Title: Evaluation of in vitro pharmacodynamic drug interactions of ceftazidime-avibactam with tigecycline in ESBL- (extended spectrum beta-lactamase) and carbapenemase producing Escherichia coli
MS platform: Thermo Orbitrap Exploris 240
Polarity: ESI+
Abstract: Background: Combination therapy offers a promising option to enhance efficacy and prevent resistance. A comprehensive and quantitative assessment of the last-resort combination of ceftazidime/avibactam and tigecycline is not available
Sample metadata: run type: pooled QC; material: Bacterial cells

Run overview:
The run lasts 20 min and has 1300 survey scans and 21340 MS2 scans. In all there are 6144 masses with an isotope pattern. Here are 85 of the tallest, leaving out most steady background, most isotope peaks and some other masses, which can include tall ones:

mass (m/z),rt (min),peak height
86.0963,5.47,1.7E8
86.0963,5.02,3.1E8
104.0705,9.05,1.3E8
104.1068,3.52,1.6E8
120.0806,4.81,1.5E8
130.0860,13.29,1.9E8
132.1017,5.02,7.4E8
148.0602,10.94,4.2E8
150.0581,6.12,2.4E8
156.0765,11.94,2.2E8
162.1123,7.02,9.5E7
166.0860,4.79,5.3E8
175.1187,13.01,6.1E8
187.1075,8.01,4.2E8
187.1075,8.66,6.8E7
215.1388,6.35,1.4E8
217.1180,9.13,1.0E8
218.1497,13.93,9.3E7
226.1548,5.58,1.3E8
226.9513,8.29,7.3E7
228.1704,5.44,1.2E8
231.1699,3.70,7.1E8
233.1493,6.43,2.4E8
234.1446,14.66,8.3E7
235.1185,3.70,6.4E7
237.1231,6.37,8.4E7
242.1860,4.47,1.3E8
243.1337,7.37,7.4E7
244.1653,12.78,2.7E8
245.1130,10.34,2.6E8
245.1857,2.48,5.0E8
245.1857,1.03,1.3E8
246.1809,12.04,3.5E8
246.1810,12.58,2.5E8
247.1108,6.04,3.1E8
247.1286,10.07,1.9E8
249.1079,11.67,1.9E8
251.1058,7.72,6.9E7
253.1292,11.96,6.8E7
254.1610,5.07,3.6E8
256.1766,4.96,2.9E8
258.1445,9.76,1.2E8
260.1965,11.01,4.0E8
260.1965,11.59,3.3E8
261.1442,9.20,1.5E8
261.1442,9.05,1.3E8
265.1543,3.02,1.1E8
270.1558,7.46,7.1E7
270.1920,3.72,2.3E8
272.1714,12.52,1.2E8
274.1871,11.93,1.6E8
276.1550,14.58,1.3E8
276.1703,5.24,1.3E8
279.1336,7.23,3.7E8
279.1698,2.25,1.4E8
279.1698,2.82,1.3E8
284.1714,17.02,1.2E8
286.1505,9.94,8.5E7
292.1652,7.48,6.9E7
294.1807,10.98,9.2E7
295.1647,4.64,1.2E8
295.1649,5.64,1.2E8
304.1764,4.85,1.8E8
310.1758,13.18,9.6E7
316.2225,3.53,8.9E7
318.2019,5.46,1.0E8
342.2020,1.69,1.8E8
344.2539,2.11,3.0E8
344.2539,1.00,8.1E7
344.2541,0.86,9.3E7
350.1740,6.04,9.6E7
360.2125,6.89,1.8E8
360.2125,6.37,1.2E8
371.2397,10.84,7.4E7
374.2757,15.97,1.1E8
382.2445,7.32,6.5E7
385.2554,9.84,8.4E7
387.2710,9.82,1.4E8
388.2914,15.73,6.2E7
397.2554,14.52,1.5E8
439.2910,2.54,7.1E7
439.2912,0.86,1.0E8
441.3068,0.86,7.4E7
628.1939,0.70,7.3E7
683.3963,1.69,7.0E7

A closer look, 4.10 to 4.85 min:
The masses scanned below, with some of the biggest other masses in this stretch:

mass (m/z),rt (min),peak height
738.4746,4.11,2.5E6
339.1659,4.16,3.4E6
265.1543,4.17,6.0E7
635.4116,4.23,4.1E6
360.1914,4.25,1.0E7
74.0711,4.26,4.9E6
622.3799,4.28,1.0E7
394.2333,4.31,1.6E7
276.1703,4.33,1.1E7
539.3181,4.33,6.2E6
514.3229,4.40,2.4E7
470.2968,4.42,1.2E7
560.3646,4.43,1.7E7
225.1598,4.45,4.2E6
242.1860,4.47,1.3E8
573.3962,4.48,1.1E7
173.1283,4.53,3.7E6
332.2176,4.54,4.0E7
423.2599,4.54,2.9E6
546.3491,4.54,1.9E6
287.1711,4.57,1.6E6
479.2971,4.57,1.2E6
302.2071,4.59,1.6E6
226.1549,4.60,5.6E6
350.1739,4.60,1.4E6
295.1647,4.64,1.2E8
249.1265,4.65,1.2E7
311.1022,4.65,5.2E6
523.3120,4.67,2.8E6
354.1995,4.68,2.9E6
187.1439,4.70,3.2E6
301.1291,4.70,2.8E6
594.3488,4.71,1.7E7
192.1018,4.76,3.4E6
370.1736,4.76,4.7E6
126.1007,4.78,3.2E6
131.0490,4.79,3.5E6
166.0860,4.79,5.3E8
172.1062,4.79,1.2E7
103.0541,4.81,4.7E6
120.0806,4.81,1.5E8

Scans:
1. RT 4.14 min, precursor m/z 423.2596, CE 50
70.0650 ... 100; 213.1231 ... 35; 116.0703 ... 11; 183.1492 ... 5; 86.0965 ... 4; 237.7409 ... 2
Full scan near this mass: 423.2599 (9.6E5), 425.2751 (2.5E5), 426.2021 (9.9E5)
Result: Ion C21H35N4O5+, likely [M+H]+ of C21H34N4O5; structure open. Estimated probability 0.99. Likely class: Polypeptides.
Annotated peaks: m/z 213.1231 C10H17N2O3+; m/z 183.1492 C10H19N2O+; m/z 116.0703 C5H10NO2+; m/z 70.0650 C4H8N+
Structure candidates for C21H34N4O5 [M+H]+, most likely first: CC(C)CC(NC(=O)C1CCCN1)C(=O)N1CCCC1C(=O)N1CCCC1C(=O)O (in silico), p=0.07; CCC(C)C(NC(=O)C1CCCN1)C(=O)N1CCCC1C(=O)N1CCCC1C(=O)O (in silico), p=0.06; other, p=0.87

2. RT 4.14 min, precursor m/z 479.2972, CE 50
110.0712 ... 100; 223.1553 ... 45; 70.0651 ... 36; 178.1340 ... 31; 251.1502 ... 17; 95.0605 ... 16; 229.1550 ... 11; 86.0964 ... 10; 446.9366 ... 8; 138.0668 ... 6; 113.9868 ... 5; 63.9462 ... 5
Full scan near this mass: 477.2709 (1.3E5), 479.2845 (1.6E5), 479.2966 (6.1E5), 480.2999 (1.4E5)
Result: Ion C23H39N6O5+, likely [M+H]+ of C23H38N6O5; structure open. Estimated probability 1.00. Likely class: Polypeptides.
Annotated peaks: m/z 251.1502 C12H19N4O2+; m/z 229.1550 C11H21N2O3+; m/z 223.1553 C11H19N4O+; m/z 178.1340 C10H16N3+; m/z 138.0668 C6H8N3O+; m/z 110.0712 C5H8N3+; m/z 95.0605 C5H7N2+; m/z 86.0964 C5H12N+; m/z 70.0651 C4H8N+
Structure candidates for C23H38N6O5 [M+H]+, most likely first: CC(C)CC(NC(=O)C1CCCN1C(=O)C(CC(C)C)NC(=O)C(N)Cc1cnc[nH]1)C(=O)O (in silico), p=0.08; CCC(C)C(NC(=O)C1CCCN1C(=O)C(NC(=O)C(N)Cc1cnc[nH]1)C(C)CC)C(=O)O (in silico), p=0.03; CCC(C)C(NC(=O)C1CCCN1C(=O)C(CC(C)C)NC(=O)C(N)Cc1cnc[nH]1)C(=O)O (in silico), p=0.03; CCC(C)C(NC(=O)C(N)Cc1cnc[nH]1)C(=O)N1CCCC1C(=O)NC(CC(C)C)C(=O)O (in silico), p=0.03; other, p=0.83

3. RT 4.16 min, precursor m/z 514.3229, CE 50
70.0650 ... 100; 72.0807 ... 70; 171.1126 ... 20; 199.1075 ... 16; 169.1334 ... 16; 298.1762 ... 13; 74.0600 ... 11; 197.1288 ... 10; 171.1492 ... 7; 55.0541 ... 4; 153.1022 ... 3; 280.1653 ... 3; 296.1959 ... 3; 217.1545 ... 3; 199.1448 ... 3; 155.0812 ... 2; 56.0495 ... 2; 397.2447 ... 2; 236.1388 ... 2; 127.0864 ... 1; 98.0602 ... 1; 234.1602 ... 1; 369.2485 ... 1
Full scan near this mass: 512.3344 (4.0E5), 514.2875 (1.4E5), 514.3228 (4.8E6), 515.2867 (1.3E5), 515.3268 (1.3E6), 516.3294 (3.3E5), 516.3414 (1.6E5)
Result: Ion C24H44N5O7+, likely [M+H]+ of C24H43N5O7; structure open. Estimated probability 0.99. Likely class: Polypeptides.
Annotated peaks: m/z 298.1762 C14H24N3O4+; m/z 199.1075 C9H15N2O3+; m/z 197.1288 C10H17N2O2+; m/z 171.1492 C9H19N2O+; m/z 171.1126 C8H15N2O2+; m/z 169.1334 C9H17N2O+; m/z 74.0600 C3H8NO+; m/z 72.0807 C4H10N+; m/z 70.0650 C4H8N+; m/z 55.0541 C4H7+
Structure candidates for C24H43N5O7 [M+H]+, most likely first: CC(C)C(NC(=O)C(NC(=O)C(NC(=O)C1CCCN1C(=O)C(N)C(C)O)C(C)C)C(C)C)C(=O)O (in silico), p=0.22; other, p=0.78

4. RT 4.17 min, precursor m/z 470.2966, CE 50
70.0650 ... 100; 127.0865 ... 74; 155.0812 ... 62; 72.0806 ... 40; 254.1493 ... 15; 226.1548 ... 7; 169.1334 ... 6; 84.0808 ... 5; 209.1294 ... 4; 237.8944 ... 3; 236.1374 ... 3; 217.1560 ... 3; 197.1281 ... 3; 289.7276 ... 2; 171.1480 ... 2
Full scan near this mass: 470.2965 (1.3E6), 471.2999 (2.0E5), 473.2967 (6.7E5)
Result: Ion formula C22H40N5O6+; adduct and structure open. Estimated probability 0.99. Likely class: Polypeptides.
Annotated peaks: m/z 254.1493 C12H20N3O3+; m/z 226.1548 C11H20N3O2+; m/z 169.1334 C9H17N2O+; m/z 155.0812 C7H11N2O2+; m/z 127.0865 C6H11N2O+; m/z 84.0808 C5H10N+; m/z 72.0806 C4H10N+; m/z 70.0650 C4H8N+

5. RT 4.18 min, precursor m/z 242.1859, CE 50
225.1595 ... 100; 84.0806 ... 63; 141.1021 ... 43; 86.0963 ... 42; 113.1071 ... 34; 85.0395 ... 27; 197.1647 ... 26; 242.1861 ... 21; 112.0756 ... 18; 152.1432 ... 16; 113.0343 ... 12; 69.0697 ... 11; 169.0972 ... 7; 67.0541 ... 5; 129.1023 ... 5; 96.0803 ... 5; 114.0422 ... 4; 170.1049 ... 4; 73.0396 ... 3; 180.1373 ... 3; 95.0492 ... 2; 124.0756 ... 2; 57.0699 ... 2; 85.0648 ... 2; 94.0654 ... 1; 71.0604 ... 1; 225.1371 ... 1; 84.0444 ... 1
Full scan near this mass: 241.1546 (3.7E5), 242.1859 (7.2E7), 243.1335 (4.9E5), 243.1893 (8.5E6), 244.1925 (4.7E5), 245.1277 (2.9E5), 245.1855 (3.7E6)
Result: Ion formula C12H24N3O2+; adduct and structure open. Estimated probability 0.98.
Annotated peaks: m/z 242.1861 precursor; m/z 225.1595 C12H21N2O2+; m/z 197.1647 C11H21N2O+; m/z 169.0972 C8H13N2O2+; m/z 152.1432 C10H18N+; m/z 141.1021 C7H13N2O+; m/z 129.1023 C6H13N2O+; m/z 113.1071 C6H13N2+; m/z 113.0343 C4H5N2O2+; m/z 112.0756 C6H10NO+; m/z 96.0803 C6H10N+; m/z 86.0963 C5H12N+; m/z 85.0395 C3H5N2O+; m/z 84.0806 C5H10N+; m/z 69.0697 C5H9+; m/z 67.0541 C5H7+

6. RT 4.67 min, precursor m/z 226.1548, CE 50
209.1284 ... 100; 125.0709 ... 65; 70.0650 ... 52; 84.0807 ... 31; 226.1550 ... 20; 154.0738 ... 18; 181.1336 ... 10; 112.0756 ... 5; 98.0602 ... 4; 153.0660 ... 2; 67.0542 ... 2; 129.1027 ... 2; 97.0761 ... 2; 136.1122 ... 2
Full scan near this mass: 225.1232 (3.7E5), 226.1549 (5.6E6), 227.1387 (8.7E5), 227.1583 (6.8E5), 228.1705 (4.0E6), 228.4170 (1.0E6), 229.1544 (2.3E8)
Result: Ion C11H20N3O2+, likely [M+H]+ of C11H19N3O2; structure open. Estimated probability 0.83. Likely class: Carboxylic acids and derivatives.
Annotated peaks: m/z 226.1550 precursor; m/z 209.1284 C11H17N2O2+; m/z 181.1336 C10H17N2O+; m/z 154.0738 C7H10N2O2+•; m/z 125.0709 C6H9N2O+; m/z 112.0756 C6H10NO+; m/z 98.0602 C5H8NO+; m/z 84.0807 C5H10N+; m/z 70.0650 C4H8N+

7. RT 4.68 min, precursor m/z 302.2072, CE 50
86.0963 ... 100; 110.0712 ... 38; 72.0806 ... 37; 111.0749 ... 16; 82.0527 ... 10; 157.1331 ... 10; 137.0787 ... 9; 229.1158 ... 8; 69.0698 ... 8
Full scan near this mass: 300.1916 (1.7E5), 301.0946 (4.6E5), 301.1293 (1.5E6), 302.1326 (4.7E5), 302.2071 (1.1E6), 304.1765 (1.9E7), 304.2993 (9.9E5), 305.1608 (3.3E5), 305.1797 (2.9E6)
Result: Ion C14H28N3O4+, likely [M+H]+ of C14H27N3O4; structure open. Estimated probability 0.99.
Annotated peaks: m/z 157.1331 C8H17N2O+; m/z 110.0712 C5H8N3+; m/z 86.0963 C5H12N+; m/z 72.0806 C4H10N+; m/z 69.0698 C5H9+

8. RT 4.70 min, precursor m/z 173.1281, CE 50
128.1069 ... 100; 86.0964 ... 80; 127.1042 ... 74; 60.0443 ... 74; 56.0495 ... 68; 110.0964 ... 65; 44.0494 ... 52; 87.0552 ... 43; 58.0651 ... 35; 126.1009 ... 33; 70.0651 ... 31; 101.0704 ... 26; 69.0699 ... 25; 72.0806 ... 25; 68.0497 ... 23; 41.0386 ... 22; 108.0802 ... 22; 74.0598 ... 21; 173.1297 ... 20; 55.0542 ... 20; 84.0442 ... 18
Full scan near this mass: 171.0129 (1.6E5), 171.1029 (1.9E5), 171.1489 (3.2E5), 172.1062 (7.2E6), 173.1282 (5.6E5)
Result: Ion formula C8H17N2O2+; adduct and structure open. Estimated probability 0.95.
Annotated peaks: m/z 173.1297 precursor; m/z 128.1069 C7H14NO+; m/z 110.0964 C7H12N+; m/z 108.0802 C7H10N+; m/z 101.0704 C4H9N2O+; m/z 87.0552 C3H7N2O+; m/z 86.0964 C5H12N+; m/z 84.0442 C4H6NO+; m/z 74.0598 C3H8NO+; m/z 72.0806 C4H10N+; m/z 70.0651 C4H8N+; m/z 69.0699 C5H9+; m/z 68.0497 C4H6N+; m/z 60.0443 C2H6NO+; m/z 58.0651 C3H8N+; m/z 56.0495 C3H6N+; m/z 55.0542 C4H7+; m/z 44.0494 C2H6N+; m/z 41.0386 C3H5+

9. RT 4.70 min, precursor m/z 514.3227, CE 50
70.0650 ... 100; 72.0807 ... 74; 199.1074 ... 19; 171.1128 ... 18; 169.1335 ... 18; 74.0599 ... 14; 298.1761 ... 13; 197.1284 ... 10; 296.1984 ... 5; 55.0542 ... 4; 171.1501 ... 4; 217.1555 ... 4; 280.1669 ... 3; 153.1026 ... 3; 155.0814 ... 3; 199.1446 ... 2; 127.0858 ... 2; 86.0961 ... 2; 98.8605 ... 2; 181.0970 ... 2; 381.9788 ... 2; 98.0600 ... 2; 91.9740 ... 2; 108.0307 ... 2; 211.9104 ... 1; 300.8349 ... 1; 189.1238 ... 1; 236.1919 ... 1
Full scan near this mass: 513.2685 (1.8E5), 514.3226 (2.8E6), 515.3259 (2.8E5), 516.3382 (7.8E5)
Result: Ion C24H44N5O7+, likely [M+H]+ of C24H43N5O7; structure open. Estimated probability 0.99. Likely class: Polypeptides.
Annotated peaks: m/z 298.1761 C14H24N3O4+; m/z 199.1074 C9H15N2O3+; m/z 197.1284 C10H17N2O2+; m/z 171.1128 C8H15N2O2+; m/z 169.1335 C9H17N2O+; m/z 74.0599 C3H8NO+; m/z 72.0807 C4H10N+; m/z 70.0650 C4H8N+; m/z 55.0542 C4H7+
Structure candidates for C24H43N5O7 [M+H]+, most likely first: CC(C)C(NC(=O)C(NC(=O)C(NC(=O)C1CCCN1C(=O)C(N)C(C)O)C(C)C)C(C)C)C(=O)O (in silico), p=0.22; other, p=0.78

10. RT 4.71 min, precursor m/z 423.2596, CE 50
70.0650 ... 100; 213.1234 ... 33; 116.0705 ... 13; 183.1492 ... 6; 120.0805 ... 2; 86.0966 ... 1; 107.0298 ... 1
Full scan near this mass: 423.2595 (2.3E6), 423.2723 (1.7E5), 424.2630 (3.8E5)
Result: Ion C21H35N4O5+, likely [M+H]+ of C21H34N4O5; structure open. Estimated probability 0.99. Likely class: Polypeptides.
Annotated peaks: m/z 213.1234 C10H17N2O3+; m/z 183.1492 C10H19N2O+; m/z 116.0705 C5H10NO2+; m/z 70.0650 C4H8N+
Structure candidates for C21H34N4O5 [M+H]+, most likely first: CC(C)CC(NC(=O)C1CCCN1)C(=O)N1CCCC1C(=O)N1CCCC1C(=O)O (in silico), p=0.07; CCC(C)C(NC(=O)C1CCCN1)C(=O)N1CCCC1C(=O)N1CCCC1C(=O)O (in silico), p=0.06; other, p=0.87

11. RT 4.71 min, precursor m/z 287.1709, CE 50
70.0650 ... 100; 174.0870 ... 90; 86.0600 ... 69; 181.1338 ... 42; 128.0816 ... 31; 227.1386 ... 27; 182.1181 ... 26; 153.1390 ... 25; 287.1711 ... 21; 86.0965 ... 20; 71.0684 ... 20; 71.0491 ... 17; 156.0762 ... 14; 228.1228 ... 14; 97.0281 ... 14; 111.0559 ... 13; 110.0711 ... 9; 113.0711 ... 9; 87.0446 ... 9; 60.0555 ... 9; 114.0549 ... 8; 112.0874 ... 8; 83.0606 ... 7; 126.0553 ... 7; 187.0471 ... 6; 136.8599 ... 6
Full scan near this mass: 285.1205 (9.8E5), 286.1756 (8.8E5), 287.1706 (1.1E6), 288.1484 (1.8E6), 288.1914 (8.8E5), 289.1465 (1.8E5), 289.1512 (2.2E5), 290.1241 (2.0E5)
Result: Ion C12H23N4O4+, likely [M+H]+ of C12H22N4O4; structure open. Estimated probability 0.99. Likely class: Carboxylic acids and derivatives.
Annotated peaks: m/z 287.1711 precursor; m/z 228.1228 C11H18NO4+; m/z 227.1386 C11H19N2O3+; m/z 182.1181 C10H16NO2+; m/z 181.1338 C10H17N2O+; m/z 174.0870 C6H12N3O3+; m/z 156.0762 C6H10N3O2+; m/z 153.1390 C9H17N2+; m/z 128.0816 C5H10N3O+; m/z 126.0553 C6H8NO2+; m/z 114.0549 C5H8NO2+; m/z 113.0711 C5H9N2O+; m/z 112.0874 C5H10N3+; m/z 111.0559 C5H7N2O+; m/z 110.0711 C5H8N3+; m/z 97.0281 C5H5O2+; m/z 87.0446 C4H7O2+; m/z 86.0965 C5H12N+; m/z 86.0600 C4H8NO+; m/z 83.0606 C4H7N2+; m/z 71.0491 C4H7O+; m/z 70.0650 C4H8N+

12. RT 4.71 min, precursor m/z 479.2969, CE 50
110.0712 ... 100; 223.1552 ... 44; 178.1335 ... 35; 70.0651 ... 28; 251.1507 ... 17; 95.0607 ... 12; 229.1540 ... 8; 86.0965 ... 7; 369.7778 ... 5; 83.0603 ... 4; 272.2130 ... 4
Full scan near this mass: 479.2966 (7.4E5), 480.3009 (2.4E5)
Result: Ion C23H39N6O5+, likely [M+H]+ of C23H38N6O5; structure open. Estimated probability 1.00. Likely class: Polypeptides.
Annotated peaks: m/z 251.1507 C12H19N4O2+; m/z 229.1540 C11H21N2O3+; m/z 223.1552 C11H19N4O+; m/z 178.1335 C10H16N3+; m/z 110.0712 C5H8N3+; m/z 95.0607 C5H7N2+; m/z 86.0965 C5H12N+; m/z 83.0603 C4H7N2+; m/z 70.0651 C4H8N+
Structure candidates for C23H38N6O5 [M+H]+, most likely first: CC(C)CC(NC(=O)C1CCCN1C(=O)C(CC(C)C)NC(=O)C(N)Cc1cnc[nH]1)C(=O)O (in silico), p=0.08; CCC(C)C(NC(=O)C1CCCN1C(=O)C(NC(=O)C(N)Cc1cnc[nH]1)C(C)CC)C(=O)O (in silico), p=0.03; CCC(C)C(NC(=O)C1CCCN1C(=O)C(CC(C)C)NC(=O)C(N)Cc1cnc[nH]1)C(=O)O (in silico), p=0.03; CCC(C)C(NC(=O)C(N)Cc1cnc[nH]1)C(=O)N1CCCC1C(=O)NC(CC(C)C)C(=O)O (in silico), p=0.03; other, p=0.83

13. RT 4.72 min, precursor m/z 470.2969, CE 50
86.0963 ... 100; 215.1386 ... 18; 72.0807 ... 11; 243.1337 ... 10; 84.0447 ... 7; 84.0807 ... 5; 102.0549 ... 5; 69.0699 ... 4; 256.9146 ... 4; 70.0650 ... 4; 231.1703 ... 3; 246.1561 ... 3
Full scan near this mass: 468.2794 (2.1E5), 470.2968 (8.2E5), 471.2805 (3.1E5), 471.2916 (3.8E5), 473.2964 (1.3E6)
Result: Ion formula C22H40N5O6+; adduct and structure open. Estimated probability 0.97. Likely class: Polypeptides. This scan alone may not settle the call.
Annotated peaks: m/z 243.1337 C11H19N2O4+; m/z 215.1386 C10H19N2O3+; m/z 102.0549 C4H8NO2+; m/z 86.0963 C5H12N+; m/z 84.0807 C5H10N+; m/z 84.0447 C4H6NO+; m/z 72.0807 C4H10N+; m/z 69.0699 C5H9+

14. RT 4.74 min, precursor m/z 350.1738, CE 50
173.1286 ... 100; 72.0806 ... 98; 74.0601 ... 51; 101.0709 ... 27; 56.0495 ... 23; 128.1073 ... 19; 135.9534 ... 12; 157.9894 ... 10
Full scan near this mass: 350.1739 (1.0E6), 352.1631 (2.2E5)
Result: Tentatively Thr-Val-Met, CSCCC(NC(=O)C(NC(=O)C(N)C(C)O)C(C)C)C(=O)O or a related isomer (C14H27N3O5S, [M+H]+). Estimated probability 0.66.
Annotated peaks: m/z 173.1286 C8H17N2O2+; m/z 128.1073 C7H14NO+; m/z 101.0709 C4H9N2O+; m/z 74.0601 C3H8NO+; m/z 72.0806 C4H10N+; m/z 56.0495 C3H6N+

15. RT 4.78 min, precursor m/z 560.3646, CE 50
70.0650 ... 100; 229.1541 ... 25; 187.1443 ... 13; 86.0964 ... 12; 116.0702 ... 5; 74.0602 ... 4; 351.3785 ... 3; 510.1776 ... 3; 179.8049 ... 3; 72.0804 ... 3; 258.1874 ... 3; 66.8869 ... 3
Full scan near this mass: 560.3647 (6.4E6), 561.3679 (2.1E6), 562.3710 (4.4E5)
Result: Best ion formula, uncertain: C26H50N5O8+. Another ion of the same compound would help confirm this. Estimated probability 0.53.
Annotated peaks: m/z 229.1541 C11H21N2O3+; m/z 187.1443 C9H19N2O2+; m/z 116.0702 C5H10NO2+; m/z 86.0964 C5H12N+; m/z 70.0650 C4H8N+

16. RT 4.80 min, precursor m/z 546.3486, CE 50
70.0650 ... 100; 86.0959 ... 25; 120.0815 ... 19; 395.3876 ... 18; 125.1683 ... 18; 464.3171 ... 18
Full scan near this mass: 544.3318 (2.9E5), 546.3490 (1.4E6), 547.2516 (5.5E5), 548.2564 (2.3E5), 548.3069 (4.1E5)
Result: Low-mass fragments fit 86.0959 C5H12N+, 70.0650 C4H8N+.

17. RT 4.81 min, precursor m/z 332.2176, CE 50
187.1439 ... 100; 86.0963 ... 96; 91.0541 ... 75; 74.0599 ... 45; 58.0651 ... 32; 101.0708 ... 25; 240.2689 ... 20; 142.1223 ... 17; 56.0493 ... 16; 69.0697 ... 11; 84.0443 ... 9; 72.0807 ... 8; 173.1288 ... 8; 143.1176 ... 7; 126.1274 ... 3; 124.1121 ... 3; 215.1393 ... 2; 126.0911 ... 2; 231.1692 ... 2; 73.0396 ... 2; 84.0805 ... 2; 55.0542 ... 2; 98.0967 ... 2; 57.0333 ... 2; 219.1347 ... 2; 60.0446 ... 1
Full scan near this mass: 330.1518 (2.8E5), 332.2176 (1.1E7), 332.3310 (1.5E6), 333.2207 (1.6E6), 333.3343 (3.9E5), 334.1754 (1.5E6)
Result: Ion C15H30N3O5+, likely [M+H]+ of C15H29N3O5; structure open. Estimated probability 0.97.
Annotated peaks: m/z 187.1439 C9H19N2O2+; m/z 173.1288 C8H17N2O2+; m/z 143.1176 C7H15N2O+; m/z 142.1223 C8H16NO+; m/z 101.0708 C4H9N2O+; m/z 91.0541 C7H7+; m/z 86.0963 C5H12N+; m/z 84.0443 C4H6NO+; m/z 74.0599 C3H8NO+; m/z 72.0807 C4H10N+; m/z 69.0697 C5H9+; m/z 58.0651 C3H8N+; m/z 56.0493 C3H6N+
Structure candidates for C15H29N3O5 [M+H]+, most likely first: Ile-Thr-Val, CCC(C)C(N)C(=O)NC(C(=O)NC(C(=O)O)C(C)C)C(C)O, p=0.50; Leu-Thr-Val, CC(C)CC(N)C(=O)NC(C(=O)NC(C(=O)O)C(C)C)C(C)O, p=0.08; other, p=0.42

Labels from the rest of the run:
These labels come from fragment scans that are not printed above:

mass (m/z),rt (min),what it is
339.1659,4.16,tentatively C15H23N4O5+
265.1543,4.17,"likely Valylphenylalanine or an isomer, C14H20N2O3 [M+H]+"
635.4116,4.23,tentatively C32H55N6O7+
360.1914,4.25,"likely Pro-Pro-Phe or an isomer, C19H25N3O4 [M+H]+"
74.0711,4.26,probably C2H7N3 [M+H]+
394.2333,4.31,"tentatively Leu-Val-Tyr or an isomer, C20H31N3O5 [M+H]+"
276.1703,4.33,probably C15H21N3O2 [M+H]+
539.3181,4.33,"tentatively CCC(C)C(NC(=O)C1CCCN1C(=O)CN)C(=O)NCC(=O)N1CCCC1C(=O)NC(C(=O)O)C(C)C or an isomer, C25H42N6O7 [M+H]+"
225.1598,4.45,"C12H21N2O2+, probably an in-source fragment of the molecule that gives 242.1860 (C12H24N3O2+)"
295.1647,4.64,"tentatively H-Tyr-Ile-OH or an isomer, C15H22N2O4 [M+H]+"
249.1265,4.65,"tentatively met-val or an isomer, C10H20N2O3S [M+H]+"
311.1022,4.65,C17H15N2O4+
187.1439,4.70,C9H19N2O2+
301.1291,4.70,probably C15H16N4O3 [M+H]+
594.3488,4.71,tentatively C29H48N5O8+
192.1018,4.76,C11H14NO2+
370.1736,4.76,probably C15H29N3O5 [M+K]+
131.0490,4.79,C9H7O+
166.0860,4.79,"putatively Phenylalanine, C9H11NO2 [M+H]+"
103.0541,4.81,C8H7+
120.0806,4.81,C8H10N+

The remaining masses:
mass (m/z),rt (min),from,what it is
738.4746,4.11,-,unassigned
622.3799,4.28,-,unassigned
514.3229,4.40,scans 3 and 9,probably C24H43N5O7 [M+H]+
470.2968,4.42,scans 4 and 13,C22H40N5O6+
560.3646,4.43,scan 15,tentatively C26H50N5O8+
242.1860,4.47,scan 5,C12H24N3O2+
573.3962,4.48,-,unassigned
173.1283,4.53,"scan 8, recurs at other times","C8H17N2O2+ (perhaps background, or a peak's tail)"
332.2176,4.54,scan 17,probably C15H29N3O5 [M+H]+
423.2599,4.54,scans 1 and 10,probably C21H34N4O5 [M+H]+
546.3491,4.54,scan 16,unassigned
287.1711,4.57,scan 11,probably C12H22N4O4 [M+H]+
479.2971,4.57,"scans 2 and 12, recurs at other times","probably C23H38N6O5 [M+H]+ (perhaps background, or a peak's tail)"
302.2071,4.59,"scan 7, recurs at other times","probably C14H27N3O4 [M+H]+ (perhaps background, or a peak's tail)"
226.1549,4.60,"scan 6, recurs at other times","probably C11H19N3O2 [M+H]+ (perhaps background, or a peak's tail)"
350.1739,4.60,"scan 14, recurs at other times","tentatively Thr-Val-Met or an isomer, C14H27N3O5S [M+H]+ (perhaps background, or a peak's tail)"
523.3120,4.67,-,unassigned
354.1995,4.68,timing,probably [M+Na]+ of the molecule that gives 370.1736 (C15H29N3O5)
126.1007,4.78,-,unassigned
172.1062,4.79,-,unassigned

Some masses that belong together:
- At 4.76 min, 2 masses probably come from one molecule, C15H29N3O5: 370.1736 [M+K]+ and 354.1995 [M+Na]+.